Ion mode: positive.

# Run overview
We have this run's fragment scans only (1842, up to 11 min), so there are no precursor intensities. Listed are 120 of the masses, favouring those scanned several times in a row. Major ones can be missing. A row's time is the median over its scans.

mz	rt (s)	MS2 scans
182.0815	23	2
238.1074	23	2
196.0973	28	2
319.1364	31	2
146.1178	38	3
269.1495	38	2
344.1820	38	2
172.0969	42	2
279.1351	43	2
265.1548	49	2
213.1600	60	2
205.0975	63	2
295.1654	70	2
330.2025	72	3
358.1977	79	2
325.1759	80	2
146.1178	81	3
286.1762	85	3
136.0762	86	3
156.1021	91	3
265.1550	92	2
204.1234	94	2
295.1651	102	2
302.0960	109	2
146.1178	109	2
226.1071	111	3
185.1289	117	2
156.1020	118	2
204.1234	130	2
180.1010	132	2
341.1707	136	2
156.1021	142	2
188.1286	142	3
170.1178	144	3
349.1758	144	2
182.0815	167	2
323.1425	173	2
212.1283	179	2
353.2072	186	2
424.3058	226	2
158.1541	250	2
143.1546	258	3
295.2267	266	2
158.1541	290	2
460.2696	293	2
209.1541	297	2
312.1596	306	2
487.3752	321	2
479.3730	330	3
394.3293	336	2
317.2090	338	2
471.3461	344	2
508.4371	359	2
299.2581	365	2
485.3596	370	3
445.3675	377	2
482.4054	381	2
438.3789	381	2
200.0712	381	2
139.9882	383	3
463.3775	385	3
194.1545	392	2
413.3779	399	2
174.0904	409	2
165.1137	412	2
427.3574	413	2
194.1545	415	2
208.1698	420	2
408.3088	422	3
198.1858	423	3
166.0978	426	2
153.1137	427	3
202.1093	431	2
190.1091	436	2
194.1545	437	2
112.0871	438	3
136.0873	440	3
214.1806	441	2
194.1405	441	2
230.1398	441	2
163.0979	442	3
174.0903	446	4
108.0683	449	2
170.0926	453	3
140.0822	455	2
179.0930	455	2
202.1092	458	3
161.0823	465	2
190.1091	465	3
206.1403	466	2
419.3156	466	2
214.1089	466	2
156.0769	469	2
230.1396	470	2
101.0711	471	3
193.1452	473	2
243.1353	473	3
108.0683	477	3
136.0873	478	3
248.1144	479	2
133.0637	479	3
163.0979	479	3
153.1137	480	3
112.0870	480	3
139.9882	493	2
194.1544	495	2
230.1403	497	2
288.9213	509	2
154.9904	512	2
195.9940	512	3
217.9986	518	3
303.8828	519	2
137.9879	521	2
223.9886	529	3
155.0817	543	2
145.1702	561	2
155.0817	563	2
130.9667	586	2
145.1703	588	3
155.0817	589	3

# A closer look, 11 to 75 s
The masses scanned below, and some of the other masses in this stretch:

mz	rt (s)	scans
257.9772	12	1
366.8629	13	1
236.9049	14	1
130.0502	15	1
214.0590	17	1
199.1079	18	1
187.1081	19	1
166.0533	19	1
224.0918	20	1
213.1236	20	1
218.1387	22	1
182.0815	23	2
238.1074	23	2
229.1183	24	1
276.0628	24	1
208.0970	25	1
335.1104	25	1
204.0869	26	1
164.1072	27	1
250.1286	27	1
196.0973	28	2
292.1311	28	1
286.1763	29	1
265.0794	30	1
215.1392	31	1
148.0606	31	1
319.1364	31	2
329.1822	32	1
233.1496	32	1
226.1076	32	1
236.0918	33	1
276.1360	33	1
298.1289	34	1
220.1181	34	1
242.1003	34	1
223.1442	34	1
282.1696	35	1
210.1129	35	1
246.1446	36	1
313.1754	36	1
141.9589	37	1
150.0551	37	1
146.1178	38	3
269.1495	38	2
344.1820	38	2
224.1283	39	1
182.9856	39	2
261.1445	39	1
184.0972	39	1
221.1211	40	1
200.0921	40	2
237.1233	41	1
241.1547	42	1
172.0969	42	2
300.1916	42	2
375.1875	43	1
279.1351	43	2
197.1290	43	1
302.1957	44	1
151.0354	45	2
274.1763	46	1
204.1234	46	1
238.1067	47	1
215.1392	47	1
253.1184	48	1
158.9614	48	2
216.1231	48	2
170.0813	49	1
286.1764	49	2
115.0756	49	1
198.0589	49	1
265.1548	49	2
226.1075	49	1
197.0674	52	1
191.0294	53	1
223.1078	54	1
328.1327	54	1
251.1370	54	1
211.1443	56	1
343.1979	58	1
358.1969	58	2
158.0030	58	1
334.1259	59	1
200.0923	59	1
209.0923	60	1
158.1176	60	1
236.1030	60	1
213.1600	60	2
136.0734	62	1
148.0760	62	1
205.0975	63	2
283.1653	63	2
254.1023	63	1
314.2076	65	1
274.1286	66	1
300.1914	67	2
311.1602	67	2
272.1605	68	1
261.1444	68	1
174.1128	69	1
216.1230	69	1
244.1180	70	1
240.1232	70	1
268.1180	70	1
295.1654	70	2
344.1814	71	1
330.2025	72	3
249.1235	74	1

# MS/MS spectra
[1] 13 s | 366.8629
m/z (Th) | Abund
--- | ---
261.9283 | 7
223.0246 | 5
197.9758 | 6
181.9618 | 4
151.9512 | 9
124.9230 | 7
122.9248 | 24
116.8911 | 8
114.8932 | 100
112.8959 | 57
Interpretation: Reads as inorganic or metal-containing ion. Confidence 0.65.

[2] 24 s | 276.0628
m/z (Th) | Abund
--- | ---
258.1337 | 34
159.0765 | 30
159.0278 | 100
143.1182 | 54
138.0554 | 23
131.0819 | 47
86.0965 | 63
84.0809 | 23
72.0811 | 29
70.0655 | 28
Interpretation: Small ions: 138.0554 C7H8NO2+, 86.0965 C5H12N+, 84.0809 C5H10N+, 72.0811 C4H10N+, 70.0655 C4H8N+.

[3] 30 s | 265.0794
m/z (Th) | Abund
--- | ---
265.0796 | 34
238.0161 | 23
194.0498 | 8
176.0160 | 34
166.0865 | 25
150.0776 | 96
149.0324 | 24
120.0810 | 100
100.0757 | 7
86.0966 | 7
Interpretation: Tentatively Thymidine, Cc1cn(C2CC(O)C(CO)O2)c(=O)[nH]c1=O (C10H14N2O5, [M+Na]+).

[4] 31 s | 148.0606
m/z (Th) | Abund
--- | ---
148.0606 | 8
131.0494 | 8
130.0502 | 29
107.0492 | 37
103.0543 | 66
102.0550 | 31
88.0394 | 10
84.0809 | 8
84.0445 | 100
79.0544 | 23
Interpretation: Likely glutamic acid, NC(CCC(=O)O)C(=O)O (C5H9NO4, [M+H]+). Confidence 0.82. Likely class: Carboxylic acids and derivatives.
Possible structures for C5H9NO4 [M+H]+ (probability): glutamic acid, NC(CCC(=O)O)C(=O)O (0.82); none of these (0.18)
Assigned peaks: 84.0445 C4H6NO+ (CH2O2 + H2O lost); 88.0394 C3H6NO2+ (C2H4O2 lost); 102.0550 C4H8NO2+ (CH2O2 lost); 130.0502 C5H8NO3+ (H2O lost); 148.0606 C5H10NO4+ precursor

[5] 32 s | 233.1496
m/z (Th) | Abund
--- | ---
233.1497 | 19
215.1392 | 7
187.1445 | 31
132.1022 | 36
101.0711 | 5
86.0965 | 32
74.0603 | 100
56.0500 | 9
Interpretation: Ion C10H21N2O4+, likely [M+H]+ of C10H20N2O4; structure open. Confidence 0.99. Likely class: Carboxylic acids and derivatives.
Assigned peaks: 56.0500 C3H6N+; 74.0603 C3H8NO+; 86.0965 C5H12N+; 101.0711 C4H9N2O+; 132.1022 C6H14NO2+; 187.1445 C9H19N2O2+ (CH2O2 lost); 215.1392 C10H19N2O3+ (H2O lost); 233.1497 C10H21N2O4+ precursor

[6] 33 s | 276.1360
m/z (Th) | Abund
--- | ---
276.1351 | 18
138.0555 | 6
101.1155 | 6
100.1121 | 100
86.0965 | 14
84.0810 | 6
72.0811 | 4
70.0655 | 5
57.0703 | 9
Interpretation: Ranked ion formulas (unconfirmed): C12H23NO4P+ 0.48. Small ions: 138.0555 C7H8NO2+, 100.1121 C6H14N+, 86.0965 C5H12N+, 84.0810 C5H10N+, 70.0655 C4H8N+, 57.0703 C4H9+.

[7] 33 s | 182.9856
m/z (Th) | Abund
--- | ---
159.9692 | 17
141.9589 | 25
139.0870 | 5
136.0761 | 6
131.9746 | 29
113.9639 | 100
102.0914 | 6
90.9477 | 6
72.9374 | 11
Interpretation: Reads as inorganic or metal-containing ion. Confidence 0.80.

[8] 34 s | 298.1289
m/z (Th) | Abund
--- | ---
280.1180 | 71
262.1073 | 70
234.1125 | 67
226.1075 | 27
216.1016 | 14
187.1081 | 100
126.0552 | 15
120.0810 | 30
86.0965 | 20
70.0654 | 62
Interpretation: Ion C14H20NO6+, likely [M+H]+ of C14H19NO6; structure open. Confidence 0.95.
Possible structures for C14H19NO6 [M+H]+ (probability): O=C(O)C(Cc1ccccc1)NCC1(O)OCC(O)C1O (0.25); O=C(O)C(Cc1ccccc1)NCC(=O)C(O)C(O)CO (0.09); none of these (0.66)
Assigned peaks: 70.0654 C4H8N+; 86.0965 C5H12N+; 120.0810 C8H10N+; 126.0552 C6H8NO2+; 216.1016 C13H14NO2+; 226.1075 C11H16NO4+ (C3H4O2 lost); 234.1125 C13H16NO3+ (CH2O2 + H2O lost); 262.1073 C14H16NO4+ (2 H2O lost); 280.1180 C14H18NO5+ (H2O lost)

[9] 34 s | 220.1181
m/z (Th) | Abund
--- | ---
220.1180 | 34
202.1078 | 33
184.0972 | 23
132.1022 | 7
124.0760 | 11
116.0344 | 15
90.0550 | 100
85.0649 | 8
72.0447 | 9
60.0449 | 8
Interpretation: Level 2: pantothenic acid | C9H17NO5 | [M+H]+ | CC(C)(CO)C(O)C(=O)NCCC(=O)O. Class: Organic oxygen compounds / Organooxygen compounds.
Assigned peaks: 72.0447 C3H6NO+; 85.0649 C5H9O+; 90.0550 C3H8NO2+; 116.0344 C4H6NO3+ (*C(=O)NCCC(=O)O); 124.0760 C7H10NO+; 184.0972 C9H14NO3+ (2 H2O lost); 202.1078 C9H16NO4+ (H2O lost); 220.1180 C9H18NO5+ precursor

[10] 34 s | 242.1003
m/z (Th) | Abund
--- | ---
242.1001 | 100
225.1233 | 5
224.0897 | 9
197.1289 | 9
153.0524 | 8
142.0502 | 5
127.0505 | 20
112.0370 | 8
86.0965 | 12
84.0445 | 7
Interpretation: Elutes with scan 9, and together they fit one molecule, C9H17NO5, as [M+H]+ there and [M+Na]+ here. The ion is then C9H17NNaO5+.
Assigned peaks: 84.0445 C4H6NO+; 86.0965 C5H12N+; 112.0370 C3H7NNaO2+; 142.0502 C6H8NO3+; 153.0524 C6H10NaO3+ (C3H7NO2 lost); 224.0897 C9H15NNaO4+ (H2O lost); 242.1001 C9H17NNaO5+ precursor

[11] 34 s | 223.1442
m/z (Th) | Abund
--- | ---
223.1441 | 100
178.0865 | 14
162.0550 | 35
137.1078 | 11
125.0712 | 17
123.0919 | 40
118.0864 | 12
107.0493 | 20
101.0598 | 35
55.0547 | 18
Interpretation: Ion formula probably C12H19N2O2+. Confidence 0.87.
Assigned peaks: 55.0547 C4H7+; 101.0598 C5H9O2+; 107.0493 C7H7O+; 118.0864 C5H12NO2+; 123.0919 C7H11N2+; 125.0712 C6H9N2O+ (C6H10O lost); 137.1078 C8H13N2+ (C4H6O2 lost); 178.0865 C10H12NO2+ (C2H7N lost); 223.1441 C12H19N2O2+ precursor

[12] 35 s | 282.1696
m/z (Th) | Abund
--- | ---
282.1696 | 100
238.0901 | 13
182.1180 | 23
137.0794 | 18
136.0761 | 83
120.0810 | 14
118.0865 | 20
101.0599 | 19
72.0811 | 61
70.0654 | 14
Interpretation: Ion formula probably C15H24NO4+. A better scan would help confirm this. Confidence 0.72.
Assigned peaks: 70.0654 C4H8N+; 72.0811 C4H10N+; 101.0599 C5H9O2+; 118.0865 C5H12NO2+; 120.0810 C8H10N+; 136.0761 C8H10NO+; 182.1180 C10H16NO2+; 282.1696 C15H24NO4+ precursor

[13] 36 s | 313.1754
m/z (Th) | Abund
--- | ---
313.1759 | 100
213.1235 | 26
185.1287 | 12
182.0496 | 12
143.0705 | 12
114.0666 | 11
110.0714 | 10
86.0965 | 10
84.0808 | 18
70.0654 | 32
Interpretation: Ion formula probably C15H25N2O5+. A better scan would help confirm this. Confidence 0.79.
Assigned peaks: 70.0654 C4H8N+; 84.0808 C5H10N+; 86.0965 C5H12N+; 143.0705 C7H11O3+; 185.1287 C9H17N2O2+; 213.1235 C10H17N2O3+; 313.1759 C15H25N2O5+ precursor

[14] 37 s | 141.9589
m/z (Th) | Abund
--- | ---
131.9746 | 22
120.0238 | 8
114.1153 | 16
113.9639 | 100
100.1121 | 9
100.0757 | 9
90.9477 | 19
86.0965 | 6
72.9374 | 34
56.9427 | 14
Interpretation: Reads as inorganic or metal-containing ion. Confidence 0.80.

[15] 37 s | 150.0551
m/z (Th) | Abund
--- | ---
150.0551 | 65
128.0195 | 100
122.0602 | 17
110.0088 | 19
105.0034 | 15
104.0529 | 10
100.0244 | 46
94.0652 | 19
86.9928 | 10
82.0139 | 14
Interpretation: The ion is C8H8NO2+. A better scan would help confirm this. Much of the strong signal is not assigned to this ion.

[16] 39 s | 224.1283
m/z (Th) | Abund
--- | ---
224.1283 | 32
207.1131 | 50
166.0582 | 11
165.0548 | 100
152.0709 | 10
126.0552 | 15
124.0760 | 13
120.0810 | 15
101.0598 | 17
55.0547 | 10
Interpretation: Ion formula probably C12H18NO3+. Confidence 0.84.
Assigned peaks: 55.0547 C4H7+; 101.0598 C5H9O2+; 120.0810 C8H10N+; 124.0760 C7H10NO+; 126.0552 C6H8NO2+ (C6H10O lost); 152.0709 C8H10NO2+ (C4H8O lost); 165.0548 C9H9O3+ (C3H9N lost); 224.1283 C12H18NO3+ precursor

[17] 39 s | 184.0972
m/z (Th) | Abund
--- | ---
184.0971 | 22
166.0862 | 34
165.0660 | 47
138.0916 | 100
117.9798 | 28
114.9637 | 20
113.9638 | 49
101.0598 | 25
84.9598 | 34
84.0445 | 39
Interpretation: The ion is C9H14NO3+.

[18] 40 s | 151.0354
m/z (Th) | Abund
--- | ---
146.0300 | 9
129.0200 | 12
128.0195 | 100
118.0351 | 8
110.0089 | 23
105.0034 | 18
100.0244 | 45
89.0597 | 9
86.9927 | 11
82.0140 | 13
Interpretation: Likely magnesium adduct ion: MgC5H7N2O2+. Confidence 0.79.

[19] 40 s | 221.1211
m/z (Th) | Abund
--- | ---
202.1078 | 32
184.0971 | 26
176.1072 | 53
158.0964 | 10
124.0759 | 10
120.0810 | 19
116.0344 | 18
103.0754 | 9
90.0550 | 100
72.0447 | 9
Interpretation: Tentatively pantothenic acid, CC(C)(CO)C(O)C(=O)NCCC(=O)O (C9H17NO5, [M+H]+). The selected precursor is its M+1 isotope peak. Confidence 0.58.

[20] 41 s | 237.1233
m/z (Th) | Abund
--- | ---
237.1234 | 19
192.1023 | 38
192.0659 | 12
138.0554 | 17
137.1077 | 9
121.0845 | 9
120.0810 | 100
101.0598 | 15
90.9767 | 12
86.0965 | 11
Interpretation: Ion C12H17N2O3+, likely [M+H]+ of C12H16N2O3; structure open. Confidence 0.70.
Assigned peaks: 86.0965 C5H12N+; 101.0598 C5H9O2+; 120.0810 C8H10N+; 137.1077 C8H13N2+; 138.0554 C7H8NO2+ (C5H9NO lost); 192.0659 C10H10NO3+ (C2H7N lost); 192.1023 C11H14NO2+ (CH3NO lost); 237.1234 C12H17N2O3+ precursor

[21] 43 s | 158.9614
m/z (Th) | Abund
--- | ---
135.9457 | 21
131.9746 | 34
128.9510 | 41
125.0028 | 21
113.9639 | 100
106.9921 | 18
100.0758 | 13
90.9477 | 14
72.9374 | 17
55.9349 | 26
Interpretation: Reads as salt cluster ion. Confidence 0.80.

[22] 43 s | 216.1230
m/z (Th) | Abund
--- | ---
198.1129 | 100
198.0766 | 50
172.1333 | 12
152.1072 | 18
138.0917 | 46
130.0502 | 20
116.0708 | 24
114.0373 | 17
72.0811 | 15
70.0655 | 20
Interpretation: Ion C10H18NO4+, likely [M+H]+ of C10H17NO4; structure open. Confidence 0.88.
Possible structures for C10H17NO4 [M+H]+ (probability): 2-(cyclopentylamino)pentanedioic acid, O=C(O)CCC(NC1CCCC1)C(=O)O (0.19); none of these (0.81)
Assigned peaks: 70.0655 C4H8N+; 72.0811 C4H10N+; 116.0708 C5H10NO2+; 130.0502 C5H8NO3+ (C5H10O lost); 138.0917 C8H12NO+ (C2H6O3 lost); 152.1072 C9H14NO+ (CH2O2 + H2O lost); 172.1333 C9H18NO2+ (CO2 lost); 198.1129 C10H16NO3+ (H2O lost)

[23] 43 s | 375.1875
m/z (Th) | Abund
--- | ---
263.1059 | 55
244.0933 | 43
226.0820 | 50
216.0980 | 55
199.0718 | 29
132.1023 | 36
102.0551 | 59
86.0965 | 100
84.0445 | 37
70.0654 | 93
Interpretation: Ion C15H27N4O7+, likely [M+H]+ of C15H26N4O7; structure open. A better scan would help confirm this. Confidence 0.92.
Assigned peaks: 70.0654 C4H8N+; 84.0445 C4H6NO+; 86.0965 C5H12N+; 102.0551 C4H8NO2+; 132.1023 C6H14NO2+; 199.0718 C8H11N2O4+; 216.0980 C8H14N3O4+; 226.0820 C9H12N3O4+; 244.0933 C9H14N3O5+

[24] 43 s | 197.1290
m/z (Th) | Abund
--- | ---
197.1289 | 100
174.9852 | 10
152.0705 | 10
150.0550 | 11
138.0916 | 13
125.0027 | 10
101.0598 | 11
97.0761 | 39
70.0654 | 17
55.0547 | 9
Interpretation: Ion C10H17N2O2+, likely [M+H]+ of C10H16N2O2; structure open. A better scan would help confirm this. Confidence 0.80.
Assigned peaks: 55.0547 C4H7+; 70.0654 C4H8N+; 97.0761 C5H9N2+; 101.0598 C5H9O2+ (C5H8N2 lost); 138.0916 C8H12NO+ (C2H5NO lost); 152.0705 C8H10NO2+ (C2H7N lost); 197.1289 C10H17N2O2+ precursor

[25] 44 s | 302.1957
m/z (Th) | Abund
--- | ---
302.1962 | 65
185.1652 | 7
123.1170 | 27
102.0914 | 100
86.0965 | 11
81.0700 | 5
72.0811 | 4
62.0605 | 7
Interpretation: Tentatively CC1(C)CC(OC(=O)CCC(=O)O)CC(C)(C)N1CCO (C15H27NO5, [M+H]+). Confidence 0.63.
Possible structures for C15H27NO5 [M+H]+ (probability): CC1(C)CC(OC(=O)CCC(=O)O)CC(C)(C)N1CCO (0.63); CC1(C)CC(O)CC(C)(C)N1CCOC(=O)CCC(=O)O (0.05); CCON1C(C)(C)CC(OC(=O)CCC(=O)O)CC1(C)C (0.04); CC(O)N1C(C)(C)CC(OC(=O)CCC(=O)O)CC1(C)C (0.03); none of these (0.25)
Assigned peaks: 62.0605 C2H8NO+; 72.0811 C4H10N+; 81.0700 C6H9+; 86.0965 C5H12N+; 102.0914 C5H12NO+; 123.1170 C9H15+; 302.1962 C15H28NO5+ precursor

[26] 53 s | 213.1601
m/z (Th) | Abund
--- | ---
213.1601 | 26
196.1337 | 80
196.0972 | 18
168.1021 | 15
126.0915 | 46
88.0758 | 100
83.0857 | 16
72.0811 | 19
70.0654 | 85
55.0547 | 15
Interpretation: The ion is C11H21N2O2+. Confidence 0.99.
Assigned peaks: 55.0547 C4H7+; 70.0654 C4H8N+; 72.0811 C4H10N+; 83.0857 C6H11+; 88.0758 C4H10NO+; 126.0915 C7H12NO+ (C4H9NO lost); 168.1021 C9H14NO2+ (C2H7N lost); 196.1337 C11H18NO2+ (NH3 lost); 213.1601 C11H21N2O2+ precursor

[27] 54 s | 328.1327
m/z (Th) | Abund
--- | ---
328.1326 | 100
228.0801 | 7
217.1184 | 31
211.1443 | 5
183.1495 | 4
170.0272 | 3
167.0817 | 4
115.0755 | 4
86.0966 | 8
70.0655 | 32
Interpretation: Ranked ion formulas (unconfirmed): C14H22N3O4S+ 0.71. Top candidate: [M+H]+ of C14H21N3O4S. Under C14H22N3O4S+: assigned ions: 228.0801 C9H14N3O2S+, 217.1184 C9H17N2O4+, 211.1443 C11H19N2O2+, 183.1495 C10H19N2O+, 170.0272 C7H8NO2S+, 167.0817 C8H11N2O2+, 115.0755 C6H11O2+, 86.0966 C5H12N+, 70.0655 C4H8N+.

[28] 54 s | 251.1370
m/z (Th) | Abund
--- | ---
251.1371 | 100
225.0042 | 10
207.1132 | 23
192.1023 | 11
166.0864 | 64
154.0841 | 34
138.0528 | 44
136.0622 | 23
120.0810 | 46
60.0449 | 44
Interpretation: Ion C11H20N2NaO3+, likely [M+Na]+ of C11H20N2O3; structure open. Confidence 0.91. Likely class: Carboxylic acids and derivatives. Another ion of the same compound would help confirm this.
Assigned peaks: 60.0449 C2H6NO+; 120.0810 C8H10N+; 138.0528 C5H9NNaO2+; 154.0841 C6H13NNaO2+ (C5H7NO lost); 166.0864 C9H12NO2+; 192.1023 C11H14NO2+; 251.1371 C11H20N2NaO3+ precursor

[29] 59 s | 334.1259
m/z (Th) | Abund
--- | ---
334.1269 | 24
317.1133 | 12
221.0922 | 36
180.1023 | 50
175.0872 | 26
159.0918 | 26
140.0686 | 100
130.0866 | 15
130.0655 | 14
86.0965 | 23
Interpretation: Ion formula probably C15H21NNaO6+. Another ion of the same compound would help confirm this. Confidence 0.73.
Assigned peaks: 86.0965 C5H12N+; 130.0655 C9H8N+; 130.0866 C6H12NO2+; 140.0686 C5H11NNaO2+; 180.1023 C10H14NO2+; 334.1269 C15H21NNaO6+ precursor

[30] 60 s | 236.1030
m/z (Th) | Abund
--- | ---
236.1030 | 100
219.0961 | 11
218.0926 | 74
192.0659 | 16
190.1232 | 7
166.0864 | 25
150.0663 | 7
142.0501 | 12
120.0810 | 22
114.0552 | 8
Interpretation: Ion C11H14N3O3+, likely [M+H]+ of C11H13N3O3; structure open. Confidence 0.94. Likely class: Carboxylic acids and derivatives.
Possible structures for C11H13N3O3 [M+H]+ (probability): 4-[(2-oxo-1,3-dihydrobenzimidazol-5-yl)amino]butanoic acid, O=C(O)CCCNc1ccc2[nH]c(=O)[nH]c2c1 (0.49); none of these (0.51)
Assigned peaks: 114.0552 C5H8NO2+; 120.0810 C8H10N+; 142.0501 C6H8NO3+ (C5H6N2 lost); 150.0663 C7H8N3O+ (C4H6O2 lost); 166.0864 C9H12NO2+ (C2H2N2O lost); 192.0659 C10H10NO3+ (CH4N2 lost); 218.0926 C11H12N3O2+ (H2O lost); 236.1030 C11H14N3O3+ precursor

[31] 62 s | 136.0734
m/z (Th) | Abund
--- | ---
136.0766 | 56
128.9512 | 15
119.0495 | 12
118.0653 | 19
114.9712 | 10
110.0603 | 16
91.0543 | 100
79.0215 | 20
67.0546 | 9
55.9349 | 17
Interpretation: The ion is C8H10NO+. Confidence 0.92.
Assigned peaks: 67.0546 C5H7+ (C3H3NO lost); 91.0543 C7H7+ (CH3NO lost); 110.0603 C6H8NO+ (C2H2 lost); 118.0653 C8H8N+ (H2O lost); 119.0495 C8H7O+ (NH3 lost); 136.0766 C8H10NO+ precursor

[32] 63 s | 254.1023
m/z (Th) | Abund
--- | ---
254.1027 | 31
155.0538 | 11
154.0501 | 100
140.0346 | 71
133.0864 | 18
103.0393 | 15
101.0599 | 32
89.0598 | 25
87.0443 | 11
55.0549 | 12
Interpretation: Ion C12H16NO5+, likely [M+H]+ of C12H15NO5; structure open. Confidence 0.94.
Assigned peaks: 55.0549 C4H7+; 87.0443 C4H7O2+; 89.0598 C4H9O2+; 101.0599 C5H9O2+; 103.0393 C4H7O3+; 133.0864 C6H13O3+; 140.0346 C6H6NO3+; 154.0501 C7H8NO3+; 254.1027 C12H16NO5+ precursor

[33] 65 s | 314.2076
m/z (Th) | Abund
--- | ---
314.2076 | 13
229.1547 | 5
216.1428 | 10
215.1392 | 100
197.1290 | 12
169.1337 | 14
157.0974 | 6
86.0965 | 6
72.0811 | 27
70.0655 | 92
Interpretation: Ion C15H28N3O4+, likely [M+H]+ of C15H27N3O4; structure open. Confidence 0.97.
Possible structures for C15H27N3O4 [M+H]+ (probability): Val-Pro-Val, CC(C)C(N)C(=O)N1CCCC1C(=O)NC(C(=O)O)C(C)C (0.22); Pro-Val-Val, CC(C)C(NC(=O)C(NC(=O)C1CCCN1)C(C)C)C(=O)O (0.08); Val-Val-Pro, CC(C)C(N)C(=O)NC(C(=O)N1CCCC1C(=O)O)C(C)C (0.06); none of these (0.64)
Assigned peaks: 70.0655 C4H8N+; 72.0811 C4H10N+; 86.0965 C5H12N+; 157.0974 C7H13N2O2+; 169.1337 C9H17N2O+; 197.1290 C10H17N2O2+; 215.1392 C10H19N2O3+ (C5H9NO lost); 229.1547 C11H21N2O3+ (C4H7NO lost); 314.2076 C15H28N3O4+ precursor

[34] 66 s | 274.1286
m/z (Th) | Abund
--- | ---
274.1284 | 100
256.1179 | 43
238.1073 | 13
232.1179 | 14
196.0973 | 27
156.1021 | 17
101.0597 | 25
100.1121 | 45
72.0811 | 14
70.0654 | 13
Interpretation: The ion is C12H20NO6+. Confidence 0.99.
Assigned peaks: 70.0654 C4H8N+; 72.0811 C4H10N+; 100.1121 C6H14N+; 101.0597 C5H9O2+; 156.1021 C8H14NO2+; 196.0973 C10H14NO3+ (C2H6O3 lost); 232.1179 C10H18NO5+ (C2H2O lost); 238.1073 C12H16NO4+ (2 H2O lost); 256.1179 C12H18NO5+ (H2O lost); 274.1284 C12H20NO6+ precursor

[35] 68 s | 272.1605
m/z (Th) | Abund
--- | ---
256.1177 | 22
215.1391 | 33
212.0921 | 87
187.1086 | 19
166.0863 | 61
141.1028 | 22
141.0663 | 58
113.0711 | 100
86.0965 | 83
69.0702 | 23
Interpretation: Ion C12H22N3O4+, likely [M+H]+ of C12H21N3O4; structure open. Confidence 0.92. Likely class: Carboxylic acids and derivatives.
Assigned peaks: 69.0702 C5H9+; 86.0965 C5H12N+; 113.0711 C5H9N2O+; 141.0663 C6H9N2O2+; 141.1028 C7H13N2O+; 166.0863 C9H12NO2+; 187.1086 C8H15N2O3+ (C4H7NO lost); 212.0921 C10H14NO4+ (C2H8N2 lost); 215.1391 C10H19N2O3+ (C2H3NO lost)

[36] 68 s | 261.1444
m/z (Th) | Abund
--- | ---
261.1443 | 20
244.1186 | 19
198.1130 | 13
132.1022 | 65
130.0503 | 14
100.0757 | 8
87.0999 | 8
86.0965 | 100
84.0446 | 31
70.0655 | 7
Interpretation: [M+H]+ of C11H20N2O5. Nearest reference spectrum gamma-Glutamylleucine, CC(C)CC(NC(=O)CCC(N)C(=O)O)C(=O)O; the fit is partial, so an isomer is as likely. (Carboxylic acids and derivatives).
Assigned peaks: 84.0446 C4H6NO+; 86.0965 C5H12N+; 130.0503 C5H8NO3+; 132.1022 C6H14NO2+; 198.1130 C10H16NO3+ (CH5NO2 lost); 244.1186 C11H18NO5+ (NH3 lost); 261.1443 C11H21N2O5+ precursor

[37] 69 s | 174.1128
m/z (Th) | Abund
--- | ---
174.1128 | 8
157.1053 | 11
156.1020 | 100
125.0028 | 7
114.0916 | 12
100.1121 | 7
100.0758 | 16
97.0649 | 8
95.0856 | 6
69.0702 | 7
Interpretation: The ion is C8H16NO3+. Confidence 1.00.
Assigned peaks: 69.0702 C5H9+; 95.0856 C7H11+ (CH5NO3 lost); 97.0649 C6H9O+ (C2H7NO2 lost); 100.0758 C5H10NO+ (C3H6O2 lost); 100.1121 C6H14N+ (C2H2O3 lost); 114.0916 C6H12NO+ (C2H4O2 lost); 156.1020 C8H14NO2+ (H2O lost); 174.1128 C8H16NO3+ precursor

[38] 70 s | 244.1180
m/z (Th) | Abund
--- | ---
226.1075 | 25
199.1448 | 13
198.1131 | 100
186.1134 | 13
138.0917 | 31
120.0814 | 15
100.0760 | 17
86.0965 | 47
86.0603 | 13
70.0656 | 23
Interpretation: Comes out with scan 36, and together they fit one molecule, C11H20N2O5, as [M+H]+ there and [M+H-NH3]+ here. The ion is then C11H18NO5+.
Assigned peaks: 70.0656 C4H8N+; 86.0603 C4H8NO+; 86.0965 C5H12N+; 100.0760 C5H10NO+; 120.0814 C8H10N+; 138.0917 C8H12NO+; 186.1134 C9H16NO3+ (C2H2O2 lost); 198.1131 C10H16NO3+ (CH2O2 lost); 226.1075 C11H16NO4+ (H2O lost)

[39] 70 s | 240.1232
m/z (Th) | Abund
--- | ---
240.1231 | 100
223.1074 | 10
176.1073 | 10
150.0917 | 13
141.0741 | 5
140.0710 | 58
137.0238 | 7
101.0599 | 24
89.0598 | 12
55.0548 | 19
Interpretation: Ion C12H18NO4+, likely [M+H]+ of C12H17NO4; structure open. Confidence 0.82.
Assigned peaks: 55.0548 C4H7+; 89.0598 C4H9O2+; 101.0599 C5H9O2+; 137.0238 C7H5O3+; 140.0710 C7H10NO2+; 150.0917 C9H12NO+ (C3H6O3 lost); 176.1073 C11H14NO+ (CH2O2 + H2O lost); 240.1231 C12H18NO4+ precursor

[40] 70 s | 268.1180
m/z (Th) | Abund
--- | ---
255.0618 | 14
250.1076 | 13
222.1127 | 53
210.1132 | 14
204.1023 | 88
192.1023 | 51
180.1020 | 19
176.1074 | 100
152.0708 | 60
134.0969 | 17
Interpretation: The ion is C13H18NO5+. Confidence 0.99.
Assigned peaks: 134.0969 C9H12N+; 152.0708 C8H10NO2+; 176.1074 C11H14NO+ (C2H4O4 lost); 180.1020 C10H14NO2+ (C3H4O3 lost); 192.1023 C11H14NO2+ (C2H4O3 lost); 204.1023 C12H14NO2+ (CH2O2 + H2O lost); 210.1132 C11H16NO3+ (C2H2O2 lost); 222.1127 C12H16NO3+ (CH2O2 lost); 250.1076 C13H16NO4+ (H2O lost)

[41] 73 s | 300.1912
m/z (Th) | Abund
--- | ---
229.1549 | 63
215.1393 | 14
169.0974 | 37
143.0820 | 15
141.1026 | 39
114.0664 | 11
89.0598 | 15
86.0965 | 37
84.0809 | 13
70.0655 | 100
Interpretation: Ion C14H26N3O4+, likely [M+H]+ of C14H25N3O4; structure open. Confidence 0.93.
Possible structures for C14H25N3O4 [M+H]+ (probability): Ala-Pro-Ile, CCC(C)C(NC(=O)C1CCCN1C(=O)C(C)N)C(=O)O (0.48); Ala-Pro-Leu, CC(C)CC(NC(=O)C1CCCN1C(=O)C(C)N)C(=O)O (0.12); none of these (0.40)
Assigned peaks: 70.0655 C4H8N+; 84.0809 C5H10N+; 86.0965 C5H12N+; 114.0664 C4H8N3O+; 141.1026 C7H13N2O+; 143.0820 C6H11N2O2+; 169.0974 C8H13N2O2+; 215.1393 C10H19N2O3+ (C4H7NO lost); 229.1549 C11H21N2O3+ (C3H5NO lost)

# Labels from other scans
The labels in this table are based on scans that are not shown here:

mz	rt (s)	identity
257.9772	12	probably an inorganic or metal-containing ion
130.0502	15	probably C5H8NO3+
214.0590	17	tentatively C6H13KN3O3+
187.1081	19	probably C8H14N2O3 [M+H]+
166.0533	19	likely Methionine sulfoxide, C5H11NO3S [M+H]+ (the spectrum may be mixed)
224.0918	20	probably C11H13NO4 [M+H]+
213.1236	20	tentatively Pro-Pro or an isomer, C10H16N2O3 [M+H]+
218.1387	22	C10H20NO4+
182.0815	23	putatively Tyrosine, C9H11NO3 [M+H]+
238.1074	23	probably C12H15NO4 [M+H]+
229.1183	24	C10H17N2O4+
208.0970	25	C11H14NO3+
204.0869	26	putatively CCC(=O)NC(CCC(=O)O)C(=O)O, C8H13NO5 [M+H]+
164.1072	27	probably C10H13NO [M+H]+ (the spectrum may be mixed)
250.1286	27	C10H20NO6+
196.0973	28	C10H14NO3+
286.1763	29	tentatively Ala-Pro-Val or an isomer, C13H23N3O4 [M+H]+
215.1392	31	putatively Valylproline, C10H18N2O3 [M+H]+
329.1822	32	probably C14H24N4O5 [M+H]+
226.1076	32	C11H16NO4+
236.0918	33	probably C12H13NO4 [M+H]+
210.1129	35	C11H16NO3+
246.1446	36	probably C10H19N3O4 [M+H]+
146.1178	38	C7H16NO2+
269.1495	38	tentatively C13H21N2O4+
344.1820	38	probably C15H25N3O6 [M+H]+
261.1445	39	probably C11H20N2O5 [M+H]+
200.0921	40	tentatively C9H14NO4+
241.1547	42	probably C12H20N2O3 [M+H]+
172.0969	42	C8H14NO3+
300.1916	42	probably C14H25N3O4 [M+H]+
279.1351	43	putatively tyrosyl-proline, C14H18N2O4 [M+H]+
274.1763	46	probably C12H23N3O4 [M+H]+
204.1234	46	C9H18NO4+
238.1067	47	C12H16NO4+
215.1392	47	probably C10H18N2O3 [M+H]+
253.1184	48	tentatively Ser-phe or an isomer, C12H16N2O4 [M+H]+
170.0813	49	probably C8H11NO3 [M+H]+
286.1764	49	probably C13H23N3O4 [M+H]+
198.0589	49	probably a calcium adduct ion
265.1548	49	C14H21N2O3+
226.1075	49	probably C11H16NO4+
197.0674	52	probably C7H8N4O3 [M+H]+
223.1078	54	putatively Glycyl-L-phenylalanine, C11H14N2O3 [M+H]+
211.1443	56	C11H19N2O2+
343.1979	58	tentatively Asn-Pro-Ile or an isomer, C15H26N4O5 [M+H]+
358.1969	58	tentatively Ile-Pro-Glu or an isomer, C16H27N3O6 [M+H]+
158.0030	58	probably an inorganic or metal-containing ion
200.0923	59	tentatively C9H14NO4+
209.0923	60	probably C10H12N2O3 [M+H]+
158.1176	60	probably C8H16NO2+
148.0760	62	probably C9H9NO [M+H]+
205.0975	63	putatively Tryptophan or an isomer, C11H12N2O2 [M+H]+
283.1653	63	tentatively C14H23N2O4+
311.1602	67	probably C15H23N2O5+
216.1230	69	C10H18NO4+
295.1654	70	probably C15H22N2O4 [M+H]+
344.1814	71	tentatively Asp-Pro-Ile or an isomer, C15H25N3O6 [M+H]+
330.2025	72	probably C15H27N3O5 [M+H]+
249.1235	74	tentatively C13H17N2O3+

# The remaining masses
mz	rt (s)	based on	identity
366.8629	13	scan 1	probably an inorganic or metal-containing ion
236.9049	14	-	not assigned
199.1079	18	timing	probably [M+NH4]+ of the molecule that gives 182.0815 (putatively Tyrosine)
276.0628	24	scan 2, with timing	probably [M+K]+ of the molecule that gives 238.1074 (C12H15NO4)
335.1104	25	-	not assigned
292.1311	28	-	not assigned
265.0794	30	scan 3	tentatively Thymidine, C10H14N2O5 [M+Na]+
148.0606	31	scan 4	likely glutamic acid, C5H9NO4 [M+H]+
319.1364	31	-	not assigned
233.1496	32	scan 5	probably C10H20N2O4 [M+H]+
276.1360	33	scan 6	not assigned
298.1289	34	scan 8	probably C14H19NO6 [M+H]+
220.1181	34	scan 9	putatively pantothenic acid, C9H17NO5 [M+H]+
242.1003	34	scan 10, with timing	probably [M+Na]+ of the molecule that gives 220.1181 (putatively pantothenic acid)
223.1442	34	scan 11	tentatively C12H19N2O2+
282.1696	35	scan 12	tentatively C15H24NO4+
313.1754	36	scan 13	tentatively C15H25N2O5+
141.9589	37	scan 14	probably an inorganic or metal-containing ion
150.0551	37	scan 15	probably C8H8NO2+ (the spectrum may be mixed)
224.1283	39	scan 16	tentatively C12H18NO3+
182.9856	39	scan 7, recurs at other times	probably an inorganic or metal-containing ion (perhaps background, or a peak's tail)
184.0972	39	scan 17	probably C9H14NO3+
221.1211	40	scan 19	perhaps an isotope peak of C9H18NO5+
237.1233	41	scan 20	probably C12H16N2O3 [M+H]+
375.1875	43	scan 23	probably C15H26N4O7 [M+H]+
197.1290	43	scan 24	probably C10H16N2O2 [M+H]+
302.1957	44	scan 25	tentatively CC1(C)CC(OC(=O)CCC(=O)O)CC(C)(C)N1CCO, C15H27NO5 [M+H]+, usually a lab contaminant
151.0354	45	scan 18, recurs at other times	probably a magnesium adduct ion (perhaps background, or a peak's tail)
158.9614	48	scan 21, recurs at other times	probably a salt cluster ion (perhaps background, or a peak's tail)
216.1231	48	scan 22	probably C10H17NO4 [M+H]+
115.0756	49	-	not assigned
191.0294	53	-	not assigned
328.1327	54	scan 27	not assigned
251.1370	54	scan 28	probably C11H20N2O3 [M+Na]+
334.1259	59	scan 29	tentatively C15H21NNaO6+
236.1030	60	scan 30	probably C11H13N3O3 [M+H]+
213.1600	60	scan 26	C11H21N2O2+
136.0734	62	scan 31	C8H10NO+
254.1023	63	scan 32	probably C12H15NO5 [M+H]+
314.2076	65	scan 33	probably C15H27N3O4 [M+H]+
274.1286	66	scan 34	C12H20NO6+
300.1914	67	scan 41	probably C14H25N3O4 [M+H]+
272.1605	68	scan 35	probably C12H21N3O4 [M+H]+
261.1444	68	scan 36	tentatively gamma-Glutamylleucine or an isomer, C11H20N2O5 [M+H]+
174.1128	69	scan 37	C8H16NO3+
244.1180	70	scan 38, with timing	probably [M+H-NH3]+ of the molecule that gives 261.1444 (tentatively gamma-Glutamylleucine or an isomer)
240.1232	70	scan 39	probably C12H17NO4 [M+H]+
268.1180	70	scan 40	C13H18NO5+

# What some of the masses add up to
- At 23 s, 2 masses probably come from one molecule, putatively Tyrosine (C9H11NO3): 182.0815 [M+H]+ and 199.1079 [M+NH4]+.
- At 23 s, 2 masses probably come from one molecule, C12H15NO4: 238.1074 [M+H]+ and 276.0628 [M+K]+.
- At 34 s, 2 masses probably come from one molecule, putatively pantothenic acid (C9H17NO5): 220.1181 [M+H]+ and 242.1003 [M+Na]+.
- At 68 s, 2 masses probably come from one molecule, tentatively gamma-Glutamylleucine or an isomer (C11H20N2O5): 261.1444 [M+H]+ and 244.1180 [M+H-NH3]+.